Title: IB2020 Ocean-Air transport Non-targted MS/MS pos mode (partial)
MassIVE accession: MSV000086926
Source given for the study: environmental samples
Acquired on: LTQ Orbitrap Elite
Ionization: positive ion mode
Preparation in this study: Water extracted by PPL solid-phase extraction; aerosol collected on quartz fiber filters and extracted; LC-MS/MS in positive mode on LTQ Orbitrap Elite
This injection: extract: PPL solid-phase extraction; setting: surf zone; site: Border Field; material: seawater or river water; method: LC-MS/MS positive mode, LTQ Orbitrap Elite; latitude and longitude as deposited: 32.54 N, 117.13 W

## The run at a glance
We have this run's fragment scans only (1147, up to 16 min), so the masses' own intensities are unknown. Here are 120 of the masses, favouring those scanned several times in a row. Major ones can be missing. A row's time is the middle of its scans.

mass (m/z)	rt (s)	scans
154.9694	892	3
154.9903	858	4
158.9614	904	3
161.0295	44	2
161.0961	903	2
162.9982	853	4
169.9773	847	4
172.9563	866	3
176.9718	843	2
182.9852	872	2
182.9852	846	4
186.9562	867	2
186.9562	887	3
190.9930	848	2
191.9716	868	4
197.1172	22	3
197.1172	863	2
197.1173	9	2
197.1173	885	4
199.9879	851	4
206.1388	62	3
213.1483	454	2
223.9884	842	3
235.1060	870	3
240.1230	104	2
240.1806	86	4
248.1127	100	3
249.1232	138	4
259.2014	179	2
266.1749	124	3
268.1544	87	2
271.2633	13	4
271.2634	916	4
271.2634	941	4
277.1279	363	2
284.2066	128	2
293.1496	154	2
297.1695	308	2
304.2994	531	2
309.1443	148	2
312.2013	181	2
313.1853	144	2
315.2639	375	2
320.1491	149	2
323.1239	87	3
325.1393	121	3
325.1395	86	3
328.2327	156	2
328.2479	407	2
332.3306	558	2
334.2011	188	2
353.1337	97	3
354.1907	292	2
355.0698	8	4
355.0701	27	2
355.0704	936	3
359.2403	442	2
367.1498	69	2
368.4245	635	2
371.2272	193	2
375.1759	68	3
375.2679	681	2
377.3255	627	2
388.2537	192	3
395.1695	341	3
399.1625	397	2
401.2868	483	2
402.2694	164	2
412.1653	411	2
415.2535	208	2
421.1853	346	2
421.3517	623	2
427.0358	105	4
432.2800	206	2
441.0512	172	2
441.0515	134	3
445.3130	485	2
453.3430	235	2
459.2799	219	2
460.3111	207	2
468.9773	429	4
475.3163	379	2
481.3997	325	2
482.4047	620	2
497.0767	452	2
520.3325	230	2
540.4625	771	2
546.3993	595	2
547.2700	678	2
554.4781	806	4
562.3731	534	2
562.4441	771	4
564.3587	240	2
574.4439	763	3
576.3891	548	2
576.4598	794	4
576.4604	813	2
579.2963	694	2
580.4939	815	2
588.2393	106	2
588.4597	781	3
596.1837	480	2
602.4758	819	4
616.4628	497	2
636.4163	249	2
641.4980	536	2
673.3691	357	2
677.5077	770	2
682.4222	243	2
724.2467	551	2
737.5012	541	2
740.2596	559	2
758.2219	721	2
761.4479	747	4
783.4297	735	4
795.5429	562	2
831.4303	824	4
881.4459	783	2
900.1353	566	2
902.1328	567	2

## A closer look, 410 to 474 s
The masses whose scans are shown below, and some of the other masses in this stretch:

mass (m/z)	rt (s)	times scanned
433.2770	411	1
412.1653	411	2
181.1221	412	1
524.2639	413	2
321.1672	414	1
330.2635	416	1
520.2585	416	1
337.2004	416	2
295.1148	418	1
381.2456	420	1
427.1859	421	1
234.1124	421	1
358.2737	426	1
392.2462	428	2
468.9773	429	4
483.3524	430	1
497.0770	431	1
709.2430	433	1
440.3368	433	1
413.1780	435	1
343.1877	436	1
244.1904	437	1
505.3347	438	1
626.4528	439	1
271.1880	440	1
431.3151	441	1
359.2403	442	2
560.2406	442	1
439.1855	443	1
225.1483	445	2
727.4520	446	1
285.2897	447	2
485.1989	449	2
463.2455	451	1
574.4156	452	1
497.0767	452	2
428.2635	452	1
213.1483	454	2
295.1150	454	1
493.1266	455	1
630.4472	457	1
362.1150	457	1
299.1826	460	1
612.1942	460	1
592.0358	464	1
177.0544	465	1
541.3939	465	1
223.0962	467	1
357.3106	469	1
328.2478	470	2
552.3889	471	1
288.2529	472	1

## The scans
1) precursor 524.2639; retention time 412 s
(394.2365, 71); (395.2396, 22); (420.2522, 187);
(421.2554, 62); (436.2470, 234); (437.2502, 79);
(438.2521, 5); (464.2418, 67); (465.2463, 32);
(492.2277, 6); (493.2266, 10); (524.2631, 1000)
Losses from the precursor: C2H4O2 to 464.2418. Best ion formula, uncertain: C30H38NO7+. (p = 0.69)

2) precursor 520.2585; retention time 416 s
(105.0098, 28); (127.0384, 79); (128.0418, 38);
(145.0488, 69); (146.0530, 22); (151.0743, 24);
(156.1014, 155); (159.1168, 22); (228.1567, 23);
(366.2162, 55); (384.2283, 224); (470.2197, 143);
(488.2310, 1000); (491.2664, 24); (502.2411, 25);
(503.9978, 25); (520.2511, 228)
Losses from the precursor: CH4O to 488.2310. Assigned ions: 488.2310 C25H40Cl2NO4+, 384.2283 C21H35ClNO3+, 156.1014 C8H14NO2+. Best ion formula, uncertain: C26H44Cl2NO5+. (p = 0.67)

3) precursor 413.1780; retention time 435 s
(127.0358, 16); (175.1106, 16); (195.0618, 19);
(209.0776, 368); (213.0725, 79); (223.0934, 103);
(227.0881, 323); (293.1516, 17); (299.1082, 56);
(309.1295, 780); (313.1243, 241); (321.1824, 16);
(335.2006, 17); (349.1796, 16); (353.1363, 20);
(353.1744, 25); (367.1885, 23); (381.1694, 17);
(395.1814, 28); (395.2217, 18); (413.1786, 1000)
C18H30NaO9+; most likely C18H30O9 as [M+Na]+. No structure assigned. (p = 0.97).
Structure candidates for C18H30O9 [M+Na]+, most likely first:
  CCOC(=O)CC(C)OC(=O)CC(C)OC(=O)CC(C)OC(=O)CC(C)O (in silico): 19%
  something else: 81%

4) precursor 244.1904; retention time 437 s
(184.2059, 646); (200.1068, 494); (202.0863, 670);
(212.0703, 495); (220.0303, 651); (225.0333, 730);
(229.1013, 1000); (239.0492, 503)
Composition C13H26NO3+; not identified further. A better scan would help confirm this.

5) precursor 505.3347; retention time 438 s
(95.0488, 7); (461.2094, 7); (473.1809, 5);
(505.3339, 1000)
Composition C24H50NaO9+; not identified further. This ion alone may not settle the call.

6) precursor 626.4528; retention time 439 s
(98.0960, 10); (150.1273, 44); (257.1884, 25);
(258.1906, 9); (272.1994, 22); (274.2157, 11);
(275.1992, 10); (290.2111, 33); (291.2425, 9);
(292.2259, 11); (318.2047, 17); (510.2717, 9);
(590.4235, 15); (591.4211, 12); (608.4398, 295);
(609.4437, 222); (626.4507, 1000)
Losses from the precursor: H2O to 608.4398. Best ion formula, uncertain: C37H60N3O5+. (p = 0.69)

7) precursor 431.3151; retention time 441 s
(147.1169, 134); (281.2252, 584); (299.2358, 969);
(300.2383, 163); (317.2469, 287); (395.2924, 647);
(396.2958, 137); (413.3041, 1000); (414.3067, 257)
Losses: H2O (water) to 413.3041. Tentative: Hecogenin (C27H42O4, [M+H]+), CC1CCC2(OC1)OC1CC3C4CCC5CC(O)CCC5(C)C4CC(=O)C3(C)C1C2C, or a close isomer.

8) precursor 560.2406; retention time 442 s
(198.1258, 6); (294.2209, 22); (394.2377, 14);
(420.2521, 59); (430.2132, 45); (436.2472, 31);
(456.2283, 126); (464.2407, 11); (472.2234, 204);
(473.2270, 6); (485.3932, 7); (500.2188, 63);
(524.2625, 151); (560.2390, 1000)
Losses from the precursor: HCl to 524.2625, C2H4O2 to 500.2188. No confident formula. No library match.

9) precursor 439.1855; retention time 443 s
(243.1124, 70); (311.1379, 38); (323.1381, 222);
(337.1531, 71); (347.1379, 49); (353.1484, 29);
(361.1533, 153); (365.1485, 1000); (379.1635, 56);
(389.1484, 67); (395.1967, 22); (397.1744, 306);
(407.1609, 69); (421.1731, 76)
C24H27N2O6+; most likely C24H26N2O6 as [M+H]+. No structure assigned. (p = 0.88)

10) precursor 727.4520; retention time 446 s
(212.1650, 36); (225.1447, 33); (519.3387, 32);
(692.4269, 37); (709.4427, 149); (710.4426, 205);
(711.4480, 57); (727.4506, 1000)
Best ion formula, uncertain: C41H63N2O9+. A better scan would help confirm this.

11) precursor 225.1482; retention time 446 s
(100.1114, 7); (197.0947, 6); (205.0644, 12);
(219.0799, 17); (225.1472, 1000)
Composition C13H21O3+; not identified further. A better scan would help confirm this.

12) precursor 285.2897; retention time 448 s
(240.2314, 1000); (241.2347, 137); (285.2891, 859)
Losses from the precursor: C2H7N to 240.2314. C17H37N2O+; most likely C17H36N2O as [M+H]+. No structure assigned. (p = 0.85).
Structure candidates for C17H36N2O [M+H]+, most likely first:
  N-[3-(Dimethylamino)propyl]dodecanamide, CCCCCCCCCCCC(=O)NCCCN(C)C: 28%
  N-[2-(dimethylamino)ethyl]tridecanamide, CCCCCCCCCCCCC(=O)NCCN(C)C: 5%
  N-[3-(ethylamino)propyl]dodecanamide, CCCCCCCCCCCC(=O)NCCCNCC: 4%
  something else: 63%

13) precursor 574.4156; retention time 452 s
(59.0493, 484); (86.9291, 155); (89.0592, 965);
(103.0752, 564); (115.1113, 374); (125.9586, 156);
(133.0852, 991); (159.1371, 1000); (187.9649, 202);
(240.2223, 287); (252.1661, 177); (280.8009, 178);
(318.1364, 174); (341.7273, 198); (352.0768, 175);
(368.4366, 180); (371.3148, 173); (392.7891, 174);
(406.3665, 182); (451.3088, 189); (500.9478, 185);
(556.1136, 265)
C27H60NO11+; most likely C27H56O11 as [M+NH4]+. No structure assigned. (p = 0.91) Likely class: Organooxygen compounds. A better scan would help confirm this.

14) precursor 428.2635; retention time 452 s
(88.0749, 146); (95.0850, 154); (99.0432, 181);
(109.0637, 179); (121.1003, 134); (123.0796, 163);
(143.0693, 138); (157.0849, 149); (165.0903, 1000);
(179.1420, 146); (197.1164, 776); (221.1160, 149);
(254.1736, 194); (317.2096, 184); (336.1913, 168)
Best ion formula, uncertain: C22H38NO7+. (p = 0.58)

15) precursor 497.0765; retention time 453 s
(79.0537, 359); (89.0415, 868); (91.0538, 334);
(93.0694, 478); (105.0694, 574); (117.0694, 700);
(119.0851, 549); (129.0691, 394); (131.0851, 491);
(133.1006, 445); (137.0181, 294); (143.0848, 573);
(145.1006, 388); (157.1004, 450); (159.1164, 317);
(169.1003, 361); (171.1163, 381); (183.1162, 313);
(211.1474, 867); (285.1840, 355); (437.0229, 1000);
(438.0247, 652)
By mass alone: 143.0848 C11H11+, 131.0851 C10H11+, 119.0851 C9H11+, 117.0694 C9H9+, 105.0694 C8H9+. No confident formula. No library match.

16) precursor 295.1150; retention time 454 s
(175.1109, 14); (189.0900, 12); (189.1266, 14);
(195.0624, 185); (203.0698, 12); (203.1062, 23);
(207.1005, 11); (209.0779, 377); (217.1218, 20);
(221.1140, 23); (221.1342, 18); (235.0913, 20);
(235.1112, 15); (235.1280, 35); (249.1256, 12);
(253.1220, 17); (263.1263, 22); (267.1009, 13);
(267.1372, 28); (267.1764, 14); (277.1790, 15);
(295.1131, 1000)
C13H20NaO6+; most likely C13H20O6 as [M+Na]+. No structure assigned. (p = 0.77)

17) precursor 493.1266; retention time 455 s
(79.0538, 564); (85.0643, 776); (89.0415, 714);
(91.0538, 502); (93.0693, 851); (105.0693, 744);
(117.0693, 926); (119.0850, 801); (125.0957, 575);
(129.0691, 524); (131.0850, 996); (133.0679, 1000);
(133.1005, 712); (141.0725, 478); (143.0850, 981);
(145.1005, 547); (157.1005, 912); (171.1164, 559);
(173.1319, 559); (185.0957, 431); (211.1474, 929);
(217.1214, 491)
By mass alone: 157.1005 C12H13+, 143.0850 C11H11+, 131.0850 C10H11+, 117.0693 C9H9+, 93.0693 C7H9+. Candidate ion formulas, none certain: C22H25N2O9S+, score 0.48. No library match.

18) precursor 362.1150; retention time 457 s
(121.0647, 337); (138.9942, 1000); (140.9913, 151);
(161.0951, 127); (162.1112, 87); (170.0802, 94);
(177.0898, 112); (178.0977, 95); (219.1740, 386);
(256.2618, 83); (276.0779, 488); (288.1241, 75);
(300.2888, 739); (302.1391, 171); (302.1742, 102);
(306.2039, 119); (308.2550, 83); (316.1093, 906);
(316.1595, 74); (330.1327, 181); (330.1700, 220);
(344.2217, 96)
Losses from the precursor: CH2O2 to 316.1093. Likely bezafibrate, CC(C)(Oc1ccc(CCNC(=O)c2ccc(Cl)cc2)cc1)C(=O)O (C19H20ClNO4, [M+H]+). A better scan would help confirm this. (p = 0.78).
Structure candidates for C19H20ClNO4 [M+H]+, most likely first:
  bezafibrate, CC(C)(Oc1ccc(CCNC(=O)c2ccc(Cl)cc2)cc1)C(=O)O: 78%
  2-[4-[2-[(4-chlorobenzoyl)amino]ethyl]phenoxy]butanoic acid, CCC(Oc1ccc(CCNC(=O)c2ccc(Cl)cc2)cc1)C(=O)O: 6%
  something else: 16%

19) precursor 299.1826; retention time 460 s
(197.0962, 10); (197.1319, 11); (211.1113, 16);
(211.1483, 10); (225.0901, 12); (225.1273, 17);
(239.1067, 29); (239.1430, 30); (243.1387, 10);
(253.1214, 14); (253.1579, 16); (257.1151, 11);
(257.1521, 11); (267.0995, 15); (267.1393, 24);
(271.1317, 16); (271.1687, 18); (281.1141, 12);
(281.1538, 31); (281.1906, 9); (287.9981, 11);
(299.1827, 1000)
Reads as calcium adduct ion (CaC14H31N2S+). (p = 0.62)

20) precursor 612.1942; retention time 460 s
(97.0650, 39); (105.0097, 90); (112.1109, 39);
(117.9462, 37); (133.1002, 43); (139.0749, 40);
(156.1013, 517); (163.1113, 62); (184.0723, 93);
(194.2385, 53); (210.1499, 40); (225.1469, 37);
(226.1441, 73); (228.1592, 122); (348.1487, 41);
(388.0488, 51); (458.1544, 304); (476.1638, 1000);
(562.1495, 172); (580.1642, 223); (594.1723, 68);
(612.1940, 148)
By mass alone: 163.1113 C11H15O+, 156.1013 C8H14NO2+. No confident formula. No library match.

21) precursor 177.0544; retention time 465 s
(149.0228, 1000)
Losses from the precursor: C2H4 to 149.0228. Tentatively Monoethyl phthalate, CCOC(=O)c1ccccc1C(=O)O (C10H10O4, [M+H-H2O]+). (p = 0.63).
Structure candidates for C10H10O4 [M+H-H2O]+, most likely first:
  Monoethyl phthalate, CCOC(=O)c1ccccc1C(=O)O: 63%
  something else: 37%

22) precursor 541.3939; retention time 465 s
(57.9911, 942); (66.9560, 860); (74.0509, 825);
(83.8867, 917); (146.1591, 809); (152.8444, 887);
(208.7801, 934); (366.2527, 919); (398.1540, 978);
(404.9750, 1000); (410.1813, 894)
Best ion formula, uncertain: C27H57O10+. A better scan would help confirm this.

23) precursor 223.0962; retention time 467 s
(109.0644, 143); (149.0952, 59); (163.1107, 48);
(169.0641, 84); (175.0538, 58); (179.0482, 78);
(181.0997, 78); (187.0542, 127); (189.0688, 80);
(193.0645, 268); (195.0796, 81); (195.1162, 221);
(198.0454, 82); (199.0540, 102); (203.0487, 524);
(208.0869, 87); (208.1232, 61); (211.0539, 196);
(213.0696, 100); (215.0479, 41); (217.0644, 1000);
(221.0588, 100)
Composition C12H15O4+; not identified further. A better scan would help confirm this.

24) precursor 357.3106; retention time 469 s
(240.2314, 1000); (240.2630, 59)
Composition C20H41N2O3+; not identified further. (p = 1.00).
Structure candidates for C20H41N2O3 [M]+, most likely first:
  CCCCCCCCCCCC(=O)NCCC[N+](C)(C)CC(=O)OC: 11%
  something else: 89%

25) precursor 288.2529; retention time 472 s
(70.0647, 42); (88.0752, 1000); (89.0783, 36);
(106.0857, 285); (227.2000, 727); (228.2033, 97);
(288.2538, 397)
Fragments: 227.2000 C14H27O2+, 106.0857 C4H12NO2+, 88.0752 C4H10NO+, 70.0647 C4H8N+. Tentatively Lauryl diethanolamide, CCCCCCCCCCCC(=O)N(CCO)CCO or a related isomer (C16H33NO3, [M+H]+). (p = 0.61)

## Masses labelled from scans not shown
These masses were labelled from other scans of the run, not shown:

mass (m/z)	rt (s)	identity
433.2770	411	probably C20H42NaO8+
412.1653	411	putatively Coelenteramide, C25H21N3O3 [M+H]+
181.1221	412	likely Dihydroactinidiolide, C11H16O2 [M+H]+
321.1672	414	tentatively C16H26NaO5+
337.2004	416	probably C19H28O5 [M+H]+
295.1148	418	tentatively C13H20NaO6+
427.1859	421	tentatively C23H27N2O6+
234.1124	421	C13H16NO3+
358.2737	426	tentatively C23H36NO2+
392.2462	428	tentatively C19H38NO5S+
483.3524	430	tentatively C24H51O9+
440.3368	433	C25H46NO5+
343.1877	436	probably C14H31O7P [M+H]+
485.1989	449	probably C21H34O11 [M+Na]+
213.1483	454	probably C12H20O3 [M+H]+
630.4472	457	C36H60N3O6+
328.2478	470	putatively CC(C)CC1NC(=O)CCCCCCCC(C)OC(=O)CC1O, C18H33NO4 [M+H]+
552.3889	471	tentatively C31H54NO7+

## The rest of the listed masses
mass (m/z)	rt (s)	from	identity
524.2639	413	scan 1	tentatively C30H38NO7+
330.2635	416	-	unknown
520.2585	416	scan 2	tentatively C26H44Cl2NO5+
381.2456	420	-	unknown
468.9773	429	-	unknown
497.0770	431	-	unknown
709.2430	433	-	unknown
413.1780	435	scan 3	probably C18H30O9 [M+Na]+
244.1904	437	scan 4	probably C13H26NO3+
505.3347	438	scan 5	probably C24H50NaO9+
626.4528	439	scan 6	tentatively C37H60N3O5+
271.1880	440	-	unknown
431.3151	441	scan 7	tentatively Hecogenin or an isomer, C27H42O4 [M+H]+
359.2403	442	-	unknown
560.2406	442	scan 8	unknown
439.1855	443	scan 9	probably C24H26N2O6 [M+H]+
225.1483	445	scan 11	probably C13H21O3+
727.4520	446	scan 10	tentatively C41H63N2O9+
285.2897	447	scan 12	probably C17H36N2O [M+H]+
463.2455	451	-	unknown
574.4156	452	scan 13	probably C27H56O11 [M+NH4]+
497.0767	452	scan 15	unknown
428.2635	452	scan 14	tentatively C22H38NO7+
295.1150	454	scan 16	probably C13H20O6 [M+Na]+
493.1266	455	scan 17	unknown
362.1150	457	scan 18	likely bezafibrate, C19H20ClNO4 [M+H]+
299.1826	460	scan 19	probably a calcium adduct ion
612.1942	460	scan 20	unknown
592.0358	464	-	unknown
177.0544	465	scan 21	tentatively Monoethyl phthalate, C10H10O4 [M+H-H2O]+, usually a lab contaminant
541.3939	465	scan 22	tentatively C27H57O10+
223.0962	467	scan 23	probably C12H15O4+
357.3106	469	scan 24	C20H41N2O3+
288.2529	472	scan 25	tentatively Lauryl diethanolamide or an isomer, C16H33NO3 [M+H]+, usually a lab contaminant